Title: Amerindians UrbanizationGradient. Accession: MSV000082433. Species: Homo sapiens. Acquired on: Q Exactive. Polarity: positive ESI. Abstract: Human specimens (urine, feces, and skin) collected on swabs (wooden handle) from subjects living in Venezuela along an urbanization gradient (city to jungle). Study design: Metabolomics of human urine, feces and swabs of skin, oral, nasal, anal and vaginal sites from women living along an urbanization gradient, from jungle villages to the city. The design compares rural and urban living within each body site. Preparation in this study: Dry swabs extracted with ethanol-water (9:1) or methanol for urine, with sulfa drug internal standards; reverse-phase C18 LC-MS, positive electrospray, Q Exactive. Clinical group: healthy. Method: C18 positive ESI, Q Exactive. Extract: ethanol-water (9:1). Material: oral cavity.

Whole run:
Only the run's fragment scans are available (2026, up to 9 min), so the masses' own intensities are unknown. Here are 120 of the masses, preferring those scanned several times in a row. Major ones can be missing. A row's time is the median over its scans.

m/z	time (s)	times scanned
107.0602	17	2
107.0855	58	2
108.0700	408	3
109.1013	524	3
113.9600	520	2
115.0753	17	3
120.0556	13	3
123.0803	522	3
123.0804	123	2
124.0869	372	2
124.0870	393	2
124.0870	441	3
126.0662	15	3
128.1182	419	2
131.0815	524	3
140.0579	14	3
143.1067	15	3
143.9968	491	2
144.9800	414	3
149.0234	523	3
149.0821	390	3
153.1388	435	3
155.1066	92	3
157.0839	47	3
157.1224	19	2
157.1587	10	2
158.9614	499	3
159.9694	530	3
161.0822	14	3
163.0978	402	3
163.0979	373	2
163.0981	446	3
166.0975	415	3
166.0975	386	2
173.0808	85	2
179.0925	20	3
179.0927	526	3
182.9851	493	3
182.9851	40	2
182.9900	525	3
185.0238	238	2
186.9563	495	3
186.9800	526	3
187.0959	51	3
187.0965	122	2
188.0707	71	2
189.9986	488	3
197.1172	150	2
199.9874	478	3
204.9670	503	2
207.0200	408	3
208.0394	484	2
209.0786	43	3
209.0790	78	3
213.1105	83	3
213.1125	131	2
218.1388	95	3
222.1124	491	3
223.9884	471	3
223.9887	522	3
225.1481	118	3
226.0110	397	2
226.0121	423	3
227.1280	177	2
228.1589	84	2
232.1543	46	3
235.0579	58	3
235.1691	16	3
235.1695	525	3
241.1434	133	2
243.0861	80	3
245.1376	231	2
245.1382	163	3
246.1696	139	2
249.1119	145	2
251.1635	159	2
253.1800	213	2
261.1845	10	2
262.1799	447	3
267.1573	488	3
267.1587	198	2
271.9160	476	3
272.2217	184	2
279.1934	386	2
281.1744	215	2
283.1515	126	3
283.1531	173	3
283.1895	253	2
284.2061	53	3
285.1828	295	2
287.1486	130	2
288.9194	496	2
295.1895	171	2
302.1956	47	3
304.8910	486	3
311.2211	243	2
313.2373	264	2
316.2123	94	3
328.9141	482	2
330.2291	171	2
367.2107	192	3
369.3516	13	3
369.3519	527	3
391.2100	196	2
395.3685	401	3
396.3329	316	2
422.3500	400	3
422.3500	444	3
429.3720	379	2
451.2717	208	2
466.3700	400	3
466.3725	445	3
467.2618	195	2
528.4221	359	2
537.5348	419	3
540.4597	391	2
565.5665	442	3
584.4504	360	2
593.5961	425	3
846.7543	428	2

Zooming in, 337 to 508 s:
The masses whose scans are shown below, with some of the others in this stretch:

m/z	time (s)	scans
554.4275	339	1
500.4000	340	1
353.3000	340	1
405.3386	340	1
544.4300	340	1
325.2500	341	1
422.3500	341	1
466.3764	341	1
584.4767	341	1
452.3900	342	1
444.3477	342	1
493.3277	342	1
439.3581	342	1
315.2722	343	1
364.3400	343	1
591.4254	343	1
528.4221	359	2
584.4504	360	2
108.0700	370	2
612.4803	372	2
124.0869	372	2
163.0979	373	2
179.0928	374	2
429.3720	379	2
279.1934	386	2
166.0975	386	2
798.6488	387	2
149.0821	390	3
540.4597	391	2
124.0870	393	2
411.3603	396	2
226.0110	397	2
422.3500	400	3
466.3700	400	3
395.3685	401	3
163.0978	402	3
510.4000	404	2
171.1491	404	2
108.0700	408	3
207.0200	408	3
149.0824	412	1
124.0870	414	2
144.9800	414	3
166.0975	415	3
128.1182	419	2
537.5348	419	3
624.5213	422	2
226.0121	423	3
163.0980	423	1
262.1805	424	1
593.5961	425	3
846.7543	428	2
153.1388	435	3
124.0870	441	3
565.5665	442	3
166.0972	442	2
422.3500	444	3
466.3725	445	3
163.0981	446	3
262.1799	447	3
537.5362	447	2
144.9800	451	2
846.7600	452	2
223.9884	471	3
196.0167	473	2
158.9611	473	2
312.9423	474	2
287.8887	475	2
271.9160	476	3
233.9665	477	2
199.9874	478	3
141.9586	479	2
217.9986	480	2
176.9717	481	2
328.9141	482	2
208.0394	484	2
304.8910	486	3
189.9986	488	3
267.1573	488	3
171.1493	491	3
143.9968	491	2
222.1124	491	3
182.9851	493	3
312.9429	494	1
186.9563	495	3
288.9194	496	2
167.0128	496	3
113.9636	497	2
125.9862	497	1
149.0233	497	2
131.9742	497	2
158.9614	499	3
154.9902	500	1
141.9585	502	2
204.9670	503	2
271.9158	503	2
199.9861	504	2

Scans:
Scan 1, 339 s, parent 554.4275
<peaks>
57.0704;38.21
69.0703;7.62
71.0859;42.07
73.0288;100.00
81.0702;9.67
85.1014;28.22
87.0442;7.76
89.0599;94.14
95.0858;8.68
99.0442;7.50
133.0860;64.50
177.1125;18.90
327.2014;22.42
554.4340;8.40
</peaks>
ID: Likely formula C28H56O9 ([M+NH4]+, ion C28H60NO9+). This scan alone may not settle the call.
Structure candidates for C28H56O9 [M+NH4]+, most likely first:
- CCCCCCCCCCCCCC(=O)OCCOCCOCCOCCOCCOCCOCCO, p=21%
- other, p=79%
Fragment ions:
- 57.0704 C4H9+
- 69.0703 C5H9+
- 71.0859 C5H11+
- 73.0288 C3H5O2+
- 81.0702 C6H9+
- 85.1014 C6H13+
- 87.0442 C4H7O2+
- 89.0599 C4H9O2+
- 95.0858 C7H11+
- 99.0442 C5H7O2+
- 177.1125 C8H17O4+
- 327.2014 C14H31O8+

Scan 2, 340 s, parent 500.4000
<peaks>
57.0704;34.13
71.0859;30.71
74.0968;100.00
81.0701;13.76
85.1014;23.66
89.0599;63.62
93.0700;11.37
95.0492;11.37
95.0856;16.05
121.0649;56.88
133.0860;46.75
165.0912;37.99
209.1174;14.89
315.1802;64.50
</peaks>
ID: Small ions: 95.0856 C7H11+, 93.0700 C7H9+, 89.0599 C4H9O2+, 85.1014 C6H13+, 81.0701 C6H9+, 74.0968 C4H12N+, 71.0859 C5H11+, 57.0704 C4H9+.

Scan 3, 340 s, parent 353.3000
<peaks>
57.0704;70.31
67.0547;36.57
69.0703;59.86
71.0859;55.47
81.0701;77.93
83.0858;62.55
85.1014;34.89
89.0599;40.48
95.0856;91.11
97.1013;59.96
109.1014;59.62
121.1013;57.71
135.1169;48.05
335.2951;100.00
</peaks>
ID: Small ions: 135.1169 C10H15+, 109.1014 C8H13+, 97.1013 C7H13+, 95.0856 C7H11+, 89.0599 C4H9O2+, 85.1014 C6H13+, 83.0858 C6H11+, 81.0701 C6H9+, 71.0859 C5H11+, 69.0703 C5H9+, 67.0547 C5H7+, 57.0704 C4H9+.

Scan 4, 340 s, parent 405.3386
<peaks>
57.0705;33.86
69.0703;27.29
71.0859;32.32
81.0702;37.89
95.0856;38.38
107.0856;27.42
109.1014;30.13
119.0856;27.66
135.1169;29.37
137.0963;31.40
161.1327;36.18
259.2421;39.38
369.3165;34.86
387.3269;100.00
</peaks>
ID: Formula C26H44O3 ([M+H]+), rings plus double bonds: 5. No structure assigned.
Fragment ions:
- 57.0705 C4H9+
- 69.0703 C5H9+
- 71.0859 C5H11+
- 81.0702 C6H9+
- 95.0856 C7H11+
- 107.0856 C8H11+
- 109.1014 C8H13+
- 119.0856 C9H11+
- 135.1169 C10H15+
- 137.0963 C9H13O+
- 161.1327 C12H17+
- 259.2421 C19H31+
- 369.3165 C26H41O+
- 387.3269 C26H43O2+

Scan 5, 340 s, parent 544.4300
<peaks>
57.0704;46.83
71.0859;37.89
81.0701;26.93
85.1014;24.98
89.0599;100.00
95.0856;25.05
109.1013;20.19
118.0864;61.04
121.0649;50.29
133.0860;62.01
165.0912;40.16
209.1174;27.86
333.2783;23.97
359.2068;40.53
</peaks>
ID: Tentative formulas, best first: C29H58N3O6+ 0.10. Small ions: 118.0864 C5H12NO2+, 109.1013 C8H13+, 95.0856 C7H11+, 89.0599 C4H9O2+, 85.1014 C6H13+, 81.0701 C6H9+, 71.0859 C5H11+, 57.0704 C4H9+.

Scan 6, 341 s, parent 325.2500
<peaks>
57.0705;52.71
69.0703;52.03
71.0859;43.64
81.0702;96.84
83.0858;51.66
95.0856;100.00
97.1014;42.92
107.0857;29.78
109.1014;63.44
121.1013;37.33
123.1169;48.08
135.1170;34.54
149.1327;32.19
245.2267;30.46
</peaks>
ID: Tentative formulas, best first: C18H33N2O3+ 0.16. Small ions: 149.1327 C11H17+, 135.1170 C10H15+, 123.1169 C9H15+, 109.1014 C8H13+, 107.0857 C8H11+, 97.1014 C7H13+, 95.0856 C7H11+, 83.0858 C6H11+, 81.0702 C6H9+, 71.0859 C5H11+, 69.0703 C5H9+, 57.0705 C4H9+.

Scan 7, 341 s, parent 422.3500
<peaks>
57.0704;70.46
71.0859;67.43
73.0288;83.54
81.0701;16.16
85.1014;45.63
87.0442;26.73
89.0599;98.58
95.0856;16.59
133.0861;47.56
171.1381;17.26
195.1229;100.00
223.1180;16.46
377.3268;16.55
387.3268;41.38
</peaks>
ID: Ion formula probably C22H48NO6+. This scan alone may not settle the call.
Structure candidates for C22H44O6 [M+NH4]+, most likely first:
- CCCCCCCCCCCCCOCCOCCOCCOCCOC=O (in silico), p=13%
- other, p=87%
Fragment ions:
- 57.0704 C4H9+
- 71.0859 C5H11+
- 73.0288 C3H5O2+
- 81.0701 C6H9+
- 85.1014 C6H13+
- 87.0442 C4H7O2+
- 95.0856 C7H11+
- 171.1381 C10H19O2+
- 195.1229 C8H19O5+
- 223.1180 C9H19O6+
- 377.3268 C21H45O5+

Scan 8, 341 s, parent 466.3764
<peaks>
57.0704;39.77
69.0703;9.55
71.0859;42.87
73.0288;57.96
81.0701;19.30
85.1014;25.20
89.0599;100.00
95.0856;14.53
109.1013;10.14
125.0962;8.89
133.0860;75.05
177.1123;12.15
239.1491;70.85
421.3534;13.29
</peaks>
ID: Ion formula probably C24H52NO7+. This scan alone may not settle the call.
Structure candidates for C24H48O7 [M+NH4]+, most likely first:
- CCCCCCCCCCCCCC(=O)OCCOCCOCCOCCOCCO, p=4%
- CCCCCCCCCCCCCOCCOCCOCCOCCOCCOC=O (in silico), p=4%
- CCCCCCCCCCCCOCCOCCOCCOCCOCCOC(C)=O, p=3%
- other, p=89%
Fragment ions:
- 57.0704 C4H9+
- 69.0703 C5H9+
- 71.0859 C5H11+
- 73.0288 C3H5O2+
- 81.0701 C6H9+
- 85.1014 C6H13+
- 95.0856 C7H11+
- 109.1013 C8H13+
- 239.1491 C10H23O6+
- 421.3534 C23H49O6+

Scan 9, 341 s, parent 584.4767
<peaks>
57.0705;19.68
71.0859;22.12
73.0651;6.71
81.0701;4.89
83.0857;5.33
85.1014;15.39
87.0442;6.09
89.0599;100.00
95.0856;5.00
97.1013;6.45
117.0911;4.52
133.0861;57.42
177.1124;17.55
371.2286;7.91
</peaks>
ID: Tentatively CCCCCCCCCCCCCCOCCOCCOCCOCCOCCOCCOCCOCCO or a related isomer (C30H62O9, [M+NH4]+). Class: Organooxygen compounds.
Fragment ions:
- 57.0705 C4H9+
- 71.0859 C5H11+
- 73.0651 C4H9O+
- 81.0701 C6H9+
- 83.0857 C6H11+
- 85.1014 C6H13+
- 87.0442 C4H7O2+
- 89.0599 C4H9O2+
- 95.0856 C7H11+
- 97.1013 C7H13+
- 117.0911 C6H13O2+
- 177.1124 C8H17O4+
- 371.2286 C16H35O9+

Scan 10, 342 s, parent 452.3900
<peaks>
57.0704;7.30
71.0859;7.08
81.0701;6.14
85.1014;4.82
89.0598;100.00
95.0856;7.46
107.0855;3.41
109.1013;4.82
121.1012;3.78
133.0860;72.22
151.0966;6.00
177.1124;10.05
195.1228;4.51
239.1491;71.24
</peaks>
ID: Small ions: 95.0856 C7H11+, 89.0598 C4H9O2+, 81.0701 C6H9+, 71.0859 C5H11+, 57.0704 C4H9+.

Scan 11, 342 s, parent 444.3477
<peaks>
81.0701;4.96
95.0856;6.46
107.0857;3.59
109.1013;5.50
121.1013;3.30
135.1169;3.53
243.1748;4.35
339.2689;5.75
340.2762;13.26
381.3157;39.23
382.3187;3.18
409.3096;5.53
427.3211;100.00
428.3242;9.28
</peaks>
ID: Ion formula probably C28H46NO3+. Another ion of the same compound would help confirm this.
Fragment ions:
- 81.0701 C6H9+
- 95.0856 C7H11+
- 109.1013 C8H13+
- 243.1748 C17H23O+
- 339.2689 C24H35O+
- 340.2762 C24H36O+•
- 381.3157 C27H41O+
- 409.3096 C28H41O2+
- 427.3211 C28H43O3+

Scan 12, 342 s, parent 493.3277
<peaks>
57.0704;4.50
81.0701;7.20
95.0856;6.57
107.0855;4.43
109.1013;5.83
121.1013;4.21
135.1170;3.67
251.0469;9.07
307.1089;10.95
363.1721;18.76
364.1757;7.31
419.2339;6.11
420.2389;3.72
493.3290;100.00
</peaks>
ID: Ion formula probably C30H46NaO4+.
Fragment ions:
- 57.0704 C4H9+
- 81.0701 C6H9+
- 95.0856 C7H11+
- 107.0855 C8H11+
- 109.1013 C8H13+
- 135.1170 C10H15+
- 493.3290 precursor

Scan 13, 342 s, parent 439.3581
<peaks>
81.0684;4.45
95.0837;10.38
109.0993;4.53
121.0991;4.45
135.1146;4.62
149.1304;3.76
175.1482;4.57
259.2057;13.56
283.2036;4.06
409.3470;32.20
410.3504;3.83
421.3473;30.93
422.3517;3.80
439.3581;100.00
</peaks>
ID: Ion formula probably C30H47O2+. This scan alone may not settle the call.
Fragment ions:
- 175.1482 C13H19+
- 259.2057 C18H27O+
- 409.3470 C29H45O+
- 421.3473 C30H45O+
- 439.3581 precursor

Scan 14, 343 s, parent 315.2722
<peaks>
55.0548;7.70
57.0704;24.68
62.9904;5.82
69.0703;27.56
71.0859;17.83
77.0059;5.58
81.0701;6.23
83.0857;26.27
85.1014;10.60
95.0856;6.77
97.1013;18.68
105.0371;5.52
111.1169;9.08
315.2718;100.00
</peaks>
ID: Tentative formulas, best first: C19H39OS+ 0.21. Small ions: 111.1169 C8H15+, 97.1013 C7H13+, 95.0856 C7H11+, 85.1014 C6H13+, 83.0857 C6H11+, 81.0701 C6H9+, 71.0859 C5H11+, 69.0703 C5H9+, 57.0704 C4H9+, 55.0548 C4H7+.

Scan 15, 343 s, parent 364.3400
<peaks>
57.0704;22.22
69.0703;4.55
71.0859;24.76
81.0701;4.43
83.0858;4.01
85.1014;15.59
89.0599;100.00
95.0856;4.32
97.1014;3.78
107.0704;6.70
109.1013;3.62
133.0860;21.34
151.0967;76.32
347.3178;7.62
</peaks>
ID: Tentatively 2-[2-(2-tetradecoxyethoxy)ethoxy]ethanol, CCCCCCCCCCCCCCOCCOCCOCCO or a related isomer (C20H42O4, [M+NH4]+). Class: Organooxygen compounds.
Fragment ions:
- 57.0704 C4H9+
- 69.0703 C5H9+
- 71.0859 C5H11+
- 81.0701 C6H9+
- 83.0858 C6H11+
- 85.1014 C6H13+
- 95.0856 C7H11+
- 107.0704 C4H11O3+
- 151.0967 C6H15O4+
- 347.3178 C20H43O4+

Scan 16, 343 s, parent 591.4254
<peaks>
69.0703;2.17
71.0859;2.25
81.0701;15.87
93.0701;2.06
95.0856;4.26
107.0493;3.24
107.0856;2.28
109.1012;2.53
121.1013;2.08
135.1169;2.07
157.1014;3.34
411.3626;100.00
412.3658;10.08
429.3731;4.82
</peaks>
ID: Tentatively CCC(CCC(C)C1CCC2C3C(=O)C=C4CC(OC5OC(CO)C(O)C(O)C5O)CCC4(C)C3CCC12C)C(C)C or a related isomer (C35H58O7, [M+H]+). Class: Steroids and steroid derivatives.
Fragment ions:
- 81.0701 C6H9+
- 95.0856 C7H11+
- 411.3626 C29H47O+
- 429.3731 C29H49O2+

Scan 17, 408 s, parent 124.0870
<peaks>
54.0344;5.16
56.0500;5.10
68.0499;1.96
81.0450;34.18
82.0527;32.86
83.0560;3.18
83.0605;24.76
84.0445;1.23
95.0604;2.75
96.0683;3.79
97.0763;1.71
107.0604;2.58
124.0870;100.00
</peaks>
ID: Ion formula C6H10N3+; adduct and structure open.
Fragment ions:
- 54.0344 C3H4N+
- 56.0500 C3H6N+
- 68.0499 C4H6N+
- 81.0450 C4H5N2+
- 83.0605 C4H7N2+
- 95.0604 C5H7N2+
- 97.0763 C5H9N2+
- 107.0604 C6H7N2+
- 124.0870 precursor

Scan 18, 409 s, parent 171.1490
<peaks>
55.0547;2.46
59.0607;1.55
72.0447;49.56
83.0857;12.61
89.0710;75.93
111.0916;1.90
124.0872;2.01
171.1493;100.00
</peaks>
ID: Likely formula C9H18N2O ([M+H]+, ion C9H19N2O+).
Structure candidates for C9H18N2O [M+H]+, most likely first:
- 3-Cyclohexyl-1,1-dimethylurea, CN(C)C(=O)NC1CCCCC1, p=28%
- other, p=72%
Fragment ions:
- 72.0447 C3H6NO+
- 83.0857 C6H11+
- 89.0710 C3H9N2O+
- 171.1493 precursor

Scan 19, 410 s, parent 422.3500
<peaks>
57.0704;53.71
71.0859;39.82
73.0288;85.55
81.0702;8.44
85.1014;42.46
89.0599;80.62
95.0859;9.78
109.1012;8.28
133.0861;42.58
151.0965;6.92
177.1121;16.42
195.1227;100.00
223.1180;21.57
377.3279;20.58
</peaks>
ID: Likely formula C22H44O6 ([M+NH4]+, ion C22H48NO6+).
Structure candidates for C22H44O6 [M+NH4]+, most likely first:
- CCCCCCCCCCCCCOCCOCCOCCOCCOC=O (in silico), p=20%
- other, p=80%
Fragment ions:
- 57.0704 C4H9+
- 71.0859 C5H11+
- 73.0288 C3H5O2+
- 81.0702 C6H9+
- 85.1014 C6H13+
- 95.0859 C7H11+
- 109.1012 C8H13+
- 151.0965 C6H15O4+
- 195.1227 C8H19O5+
- 223.1180 C9H19O6+
- 377.3279 C21H45O5+

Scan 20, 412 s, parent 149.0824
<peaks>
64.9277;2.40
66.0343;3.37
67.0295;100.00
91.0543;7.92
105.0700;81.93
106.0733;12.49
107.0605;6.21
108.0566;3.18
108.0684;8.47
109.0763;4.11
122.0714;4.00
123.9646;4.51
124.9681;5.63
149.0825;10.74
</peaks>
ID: Ion formula C7H9N4+; adduct and structure open.
Structure candidates for C7H8N4 [M+H]+, most likely first:
- (2,6-dimethylpyrimidin-4-yl)cyanamide, Cc1cc(NC#N)nc(C)n1, p=44%
- (4,6-Dimethylpyrimidin-2-yl)cyanamide, Cc1cc(C)nc(NC#N)n1, p=12%
- 5,7-dimethyl-[1,2,4]triazolo[1,5-a]pyrimidine, Cc1cc(C)n2ncnc2n1, p=9%
- other, p=35%
Fragment ions:
- 67.0295 C3H3N2+
- 107.0605 C6H7N2+
- 109.0763 C6H9N2+
- 122.0714 C6H8N3+
- 149.0825 precursor

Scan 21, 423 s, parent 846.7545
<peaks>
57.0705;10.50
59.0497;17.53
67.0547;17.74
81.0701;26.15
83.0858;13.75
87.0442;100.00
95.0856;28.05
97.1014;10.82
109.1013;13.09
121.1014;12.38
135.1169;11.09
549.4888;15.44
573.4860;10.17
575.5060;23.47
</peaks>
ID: [M+NH4]+ of TG 50:3, C53H96O6 (rule-based lipid annotation). Sum composition; the individual chains are not resolved.
Fragment ions:
- 57.0705 C4H9+
- 59.0497 C3H7O+
- 67.0547 C5H7+
- 81.0701 C6H9+
- 83.0858 C6H11+
- 87.0442 C4H7O2+
- 95.0856 C7H11+
- 97.1014 C7H13+
- 109.1013 C8H13+
- 135.1169 C10H15+
- 549.4888 C35H65O4+
- 573.4860 C37H65O4+
- 575.5060 C37H67O4+

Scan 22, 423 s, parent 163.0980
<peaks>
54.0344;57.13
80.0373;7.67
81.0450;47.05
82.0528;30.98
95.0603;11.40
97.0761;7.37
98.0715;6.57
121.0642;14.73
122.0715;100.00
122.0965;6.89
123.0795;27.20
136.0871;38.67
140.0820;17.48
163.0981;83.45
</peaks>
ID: Ion formula C8H11N4+; adduct and structure open.
Fragment ions:
- 54.0344 C3H4N+
- 81.0450 C4H5N2+
- 95.0603 C5H7N2+
- 97.0761 C5H9N2+
- 98.0715 C4H8N3+
- 121.0642 C6H7N3+•
- 122.0715 C6H8N3+
- 136.0871 C7H10N3+
- 163.0981 precursor

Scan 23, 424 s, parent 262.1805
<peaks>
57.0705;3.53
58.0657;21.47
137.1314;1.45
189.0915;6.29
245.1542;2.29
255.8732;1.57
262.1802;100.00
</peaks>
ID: Ion formula C16H24NO2+; adduct and structure open.
Fragment ions:
- 57.0705 C4H9+
- 58.0657 C3H8N+
- 189.0915 C12H13O2+
- 245.1542 C16H21O2+
- 262.1802 precursor

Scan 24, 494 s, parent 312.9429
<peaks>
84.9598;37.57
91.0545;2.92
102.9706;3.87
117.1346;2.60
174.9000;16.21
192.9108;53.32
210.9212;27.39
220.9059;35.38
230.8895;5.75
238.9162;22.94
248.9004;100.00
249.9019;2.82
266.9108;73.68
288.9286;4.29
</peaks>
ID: Reads as inorganic or metal-containing ion.

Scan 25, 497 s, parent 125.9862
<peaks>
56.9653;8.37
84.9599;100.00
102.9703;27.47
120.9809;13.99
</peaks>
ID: Reads as calcium adduct ion (CaC3H4NO2+).

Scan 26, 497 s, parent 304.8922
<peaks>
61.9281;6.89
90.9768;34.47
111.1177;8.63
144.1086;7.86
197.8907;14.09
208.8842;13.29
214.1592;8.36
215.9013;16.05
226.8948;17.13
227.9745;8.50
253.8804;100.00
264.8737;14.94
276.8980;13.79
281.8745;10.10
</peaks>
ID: Reads as inorganic or metal-containing ion.

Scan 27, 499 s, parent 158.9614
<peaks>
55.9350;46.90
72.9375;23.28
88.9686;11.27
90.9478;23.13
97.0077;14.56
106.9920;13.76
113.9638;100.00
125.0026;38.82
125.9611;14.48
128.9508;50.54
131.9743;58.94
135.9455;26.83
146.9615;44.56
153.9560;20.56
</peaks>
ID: Reads as salt cluster ion.

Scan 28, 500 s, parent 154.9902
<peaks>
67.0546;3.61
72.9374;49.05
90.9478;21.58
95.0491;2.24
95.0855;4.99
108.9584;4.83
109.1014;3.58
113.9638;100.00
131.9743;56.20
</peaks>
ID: Reads as inorganic or metal-containing ion.

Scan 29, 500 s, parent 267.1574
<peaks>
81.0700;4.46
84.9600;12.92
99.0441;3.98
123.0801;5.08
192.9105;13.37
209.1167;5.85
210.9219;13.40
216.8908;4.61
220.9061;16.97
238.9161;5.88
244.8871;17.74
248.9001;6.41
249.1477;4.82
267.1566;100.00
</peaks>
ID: Precursor loses H2O to 249.1477. Small ions: 81.0700 C6H9+.

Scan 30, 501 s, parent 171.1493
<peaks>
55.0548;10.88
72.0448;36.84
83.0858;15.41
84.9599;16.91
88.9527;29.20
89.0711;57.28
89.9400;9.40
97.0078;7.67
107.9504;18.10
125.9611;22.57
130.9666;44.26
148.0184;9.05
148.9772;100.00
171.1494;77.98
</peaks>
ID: Ion formula probably C9H19N2O+. Much of the strong signal is not assigned to this ion.

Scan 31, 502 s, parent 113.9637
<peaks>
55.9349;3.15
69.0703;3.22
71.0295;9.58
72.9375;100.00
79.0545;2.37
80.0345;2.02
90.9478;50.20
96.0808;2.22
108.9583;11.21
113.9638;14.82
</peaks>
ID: Reads as iron adduct ion (FeC2H4NO+).

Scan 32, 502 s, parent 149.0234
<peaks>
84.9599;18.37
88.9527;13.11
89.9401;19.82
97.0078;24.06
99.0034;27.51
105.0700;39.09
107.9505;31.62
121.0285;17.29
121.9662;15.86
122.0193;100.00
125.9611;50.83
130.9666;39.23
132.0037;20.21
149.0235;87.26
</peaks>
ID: Ion formula probably C8H5O3+. Much of the strong signal is not assigned to this ion.

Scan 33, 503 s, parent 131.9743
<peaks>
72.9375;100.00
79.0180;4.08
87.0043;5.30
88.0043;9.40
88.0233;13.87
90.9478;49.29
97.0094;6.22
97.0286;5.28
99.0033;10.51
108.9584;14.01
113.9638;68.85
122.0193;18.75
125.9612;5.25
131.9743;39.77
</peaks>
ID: Reads as iron adduct ion (FeC2H6NO2+).

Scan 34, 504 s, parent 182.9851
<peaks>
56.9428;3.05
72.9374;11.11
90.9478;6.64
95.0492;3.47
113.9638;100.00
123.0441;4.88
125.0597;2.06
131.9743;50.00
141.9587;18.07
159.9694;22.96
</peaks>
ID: Reads as inorganic or metal-containing ion.

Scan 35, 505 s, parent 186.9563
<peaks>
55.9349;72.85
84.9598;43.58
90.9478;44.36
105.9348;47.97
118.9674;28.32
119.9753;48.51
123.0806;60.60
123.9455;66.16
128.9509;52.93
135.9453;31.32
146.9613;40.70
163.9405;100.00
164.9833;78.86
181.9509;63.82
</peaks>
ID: Reads as inorganic or metal-containing ion.

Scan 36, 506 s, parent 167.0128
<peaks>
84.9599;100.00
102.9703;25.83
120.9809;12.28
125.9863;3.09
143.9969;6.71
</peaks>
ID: Reads as inorganic or metal-containing ion.

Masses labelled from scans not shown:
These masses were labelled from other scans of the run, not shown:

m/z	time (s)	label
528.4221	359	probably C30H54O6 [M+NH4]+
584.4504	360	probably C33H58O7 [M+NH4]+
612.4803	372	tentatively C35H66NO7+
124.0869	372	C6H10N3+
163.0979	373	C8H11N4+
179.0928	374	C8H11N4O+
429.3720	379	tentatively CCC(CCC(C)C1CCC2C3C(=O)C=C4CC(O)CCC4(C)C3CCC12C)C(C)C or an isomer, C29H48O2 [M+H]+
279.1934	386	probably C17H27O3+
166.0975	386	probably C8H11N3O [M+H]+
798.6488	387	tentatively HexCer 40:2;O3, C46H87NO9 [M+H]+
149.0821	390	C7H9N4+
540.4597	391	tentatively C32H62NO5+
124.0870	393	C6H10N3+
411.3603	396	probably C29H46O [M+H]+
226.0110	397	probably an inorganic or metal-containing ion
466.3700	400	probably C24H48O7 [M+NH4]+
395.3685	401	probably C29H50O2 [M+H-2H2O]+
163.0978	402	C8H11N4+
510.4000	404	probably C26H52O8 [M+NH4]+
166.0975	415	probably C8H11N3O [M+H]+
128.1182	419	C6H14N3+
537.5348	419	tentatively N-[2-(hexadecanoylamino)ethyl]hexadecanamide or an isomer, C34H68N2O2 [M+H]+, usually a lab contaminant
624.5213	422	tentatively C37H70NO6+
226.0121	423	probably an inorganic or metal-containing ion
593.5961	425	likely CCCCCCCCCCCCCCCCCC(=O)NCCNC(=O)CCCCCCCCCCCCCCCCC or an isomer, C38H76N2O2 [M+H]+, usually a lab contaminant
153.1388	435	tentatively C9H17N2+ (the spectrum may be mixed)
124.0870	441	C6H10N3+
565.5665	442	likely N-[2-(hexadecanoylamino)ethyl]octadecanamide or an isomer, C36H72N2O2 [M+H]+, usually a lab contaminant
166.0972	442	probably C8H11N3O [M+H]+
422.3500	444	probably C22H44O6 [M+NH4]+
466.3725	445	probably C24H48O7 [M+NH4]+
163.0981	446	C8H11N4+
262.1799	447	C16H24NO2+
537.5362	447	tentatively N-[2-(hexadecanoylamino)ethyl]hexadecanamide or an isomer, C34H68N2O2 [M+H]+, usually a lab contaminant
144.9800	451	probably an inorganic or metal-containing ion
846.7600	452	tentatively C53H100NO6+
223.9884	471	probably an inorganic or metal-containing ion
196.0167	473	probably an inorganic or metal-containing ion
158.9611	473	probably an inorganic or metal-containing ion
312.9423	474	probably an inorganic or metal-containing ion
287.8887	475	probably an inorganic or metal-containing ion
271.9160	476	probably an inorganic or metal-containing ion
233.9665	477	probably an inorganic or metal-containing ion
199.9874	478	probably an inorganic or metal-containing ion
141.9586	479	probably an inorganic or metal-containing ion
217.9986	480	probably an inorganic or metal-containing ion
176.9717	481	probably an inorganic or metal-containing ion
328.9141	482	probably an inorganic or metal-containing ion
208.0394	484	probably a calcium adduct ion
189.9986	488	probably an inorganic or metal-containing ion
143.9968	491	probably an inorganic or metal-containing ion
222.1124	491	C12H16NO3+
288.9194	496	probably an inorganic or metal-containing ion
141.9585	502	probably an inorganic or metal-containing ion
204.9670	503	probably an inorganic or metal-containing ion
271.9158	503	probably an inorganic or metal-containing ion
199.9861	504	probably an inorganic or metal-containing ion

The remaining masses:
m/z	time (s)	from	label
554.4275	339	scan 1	probably C28H56O9 [M+NH4]+
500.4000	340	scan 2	not assigned
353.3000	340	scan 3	not assigned
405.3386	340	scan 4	probably C26H44O3 [M+H]+
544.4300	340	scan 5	not assigned
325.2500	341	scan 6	not assigned
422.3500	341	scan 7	tentatively C22H48NO6+
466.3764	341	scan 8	tentatively C24H52NO7+
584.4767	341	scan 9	tentatively CCCCCCCCCCCCCCOCCOCCOCCOCCOCCOCCOCCOCCO or an isomer, C30H62O9 [M+NH4]+, usually a lab contaminant
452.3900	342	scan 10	not assigned
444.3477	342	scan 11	tentatively C28H46NO3+
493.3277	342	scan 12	tentatively C30H46NaO4+
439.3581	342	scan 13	tentatively C30H47O2+
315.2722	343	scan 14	not assigned
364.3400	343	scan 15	tentatively 2-[2-(2-tetradecoxyethoxy)ethoxy]ethanol or an isomer, C20H42O4 [M+NH4]+, usually a lab contaminant
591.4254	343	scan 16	tentatively CCC(CCC(C)C1CCC2C3C(=O)C=C4CC(OC5OC(CO)C(O)C(O)C5O)CCC4(C)C3CCC12C)C(C)C or an isomer, C35H58O7 [M+H]+
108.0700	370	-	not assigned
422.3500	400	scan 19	probably C22H44O6 [M+NH4]+
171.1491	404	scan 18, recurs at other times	probably C9H18N2O [M+H]+ (perhaps background, or a peak's tail)
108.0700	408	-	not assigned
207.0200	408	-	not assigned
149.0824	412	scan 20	C7H9N4+
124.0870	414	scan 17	C6H10N3+
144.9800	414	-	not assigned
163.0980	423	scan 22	C8H11N4+
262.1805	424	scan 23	C16H24NO2+
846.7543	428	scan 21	TG 50:3, C53H96O6 [M+NH4]+
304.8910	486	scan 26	probably an inorganic or metal-containing ion
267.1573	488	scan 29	not assigned
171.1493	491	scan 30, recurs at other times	tentatively C9H19N2O+ (the spectrum may be mixed) (perhaps background, or a peak's tail)
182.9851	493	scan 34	probably an inorganic or metal-containing ion
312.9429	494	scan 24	probably an inorganic or metal-containing ion
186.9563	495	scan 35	probably an inorganic or metal-containing ion
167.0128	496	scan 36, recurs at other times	probably an inorganic or metal-containing ion (perhaps background, or a peak's tail)
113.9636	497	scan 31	probably an iron adduct ion
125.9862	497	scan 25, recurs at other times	probably a calcium adduct ion (perhaps background, or a peak's tail)
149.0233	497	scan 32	tentatively C8H5O3+ (the spectrum may be mixed)
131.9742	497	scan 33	probably an iron adduct ion
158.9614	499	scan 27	probably a salt cluster ion
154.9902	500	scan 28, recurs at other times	probably an inorganic or metal-containing ion (perhaps background, or a peak's tail)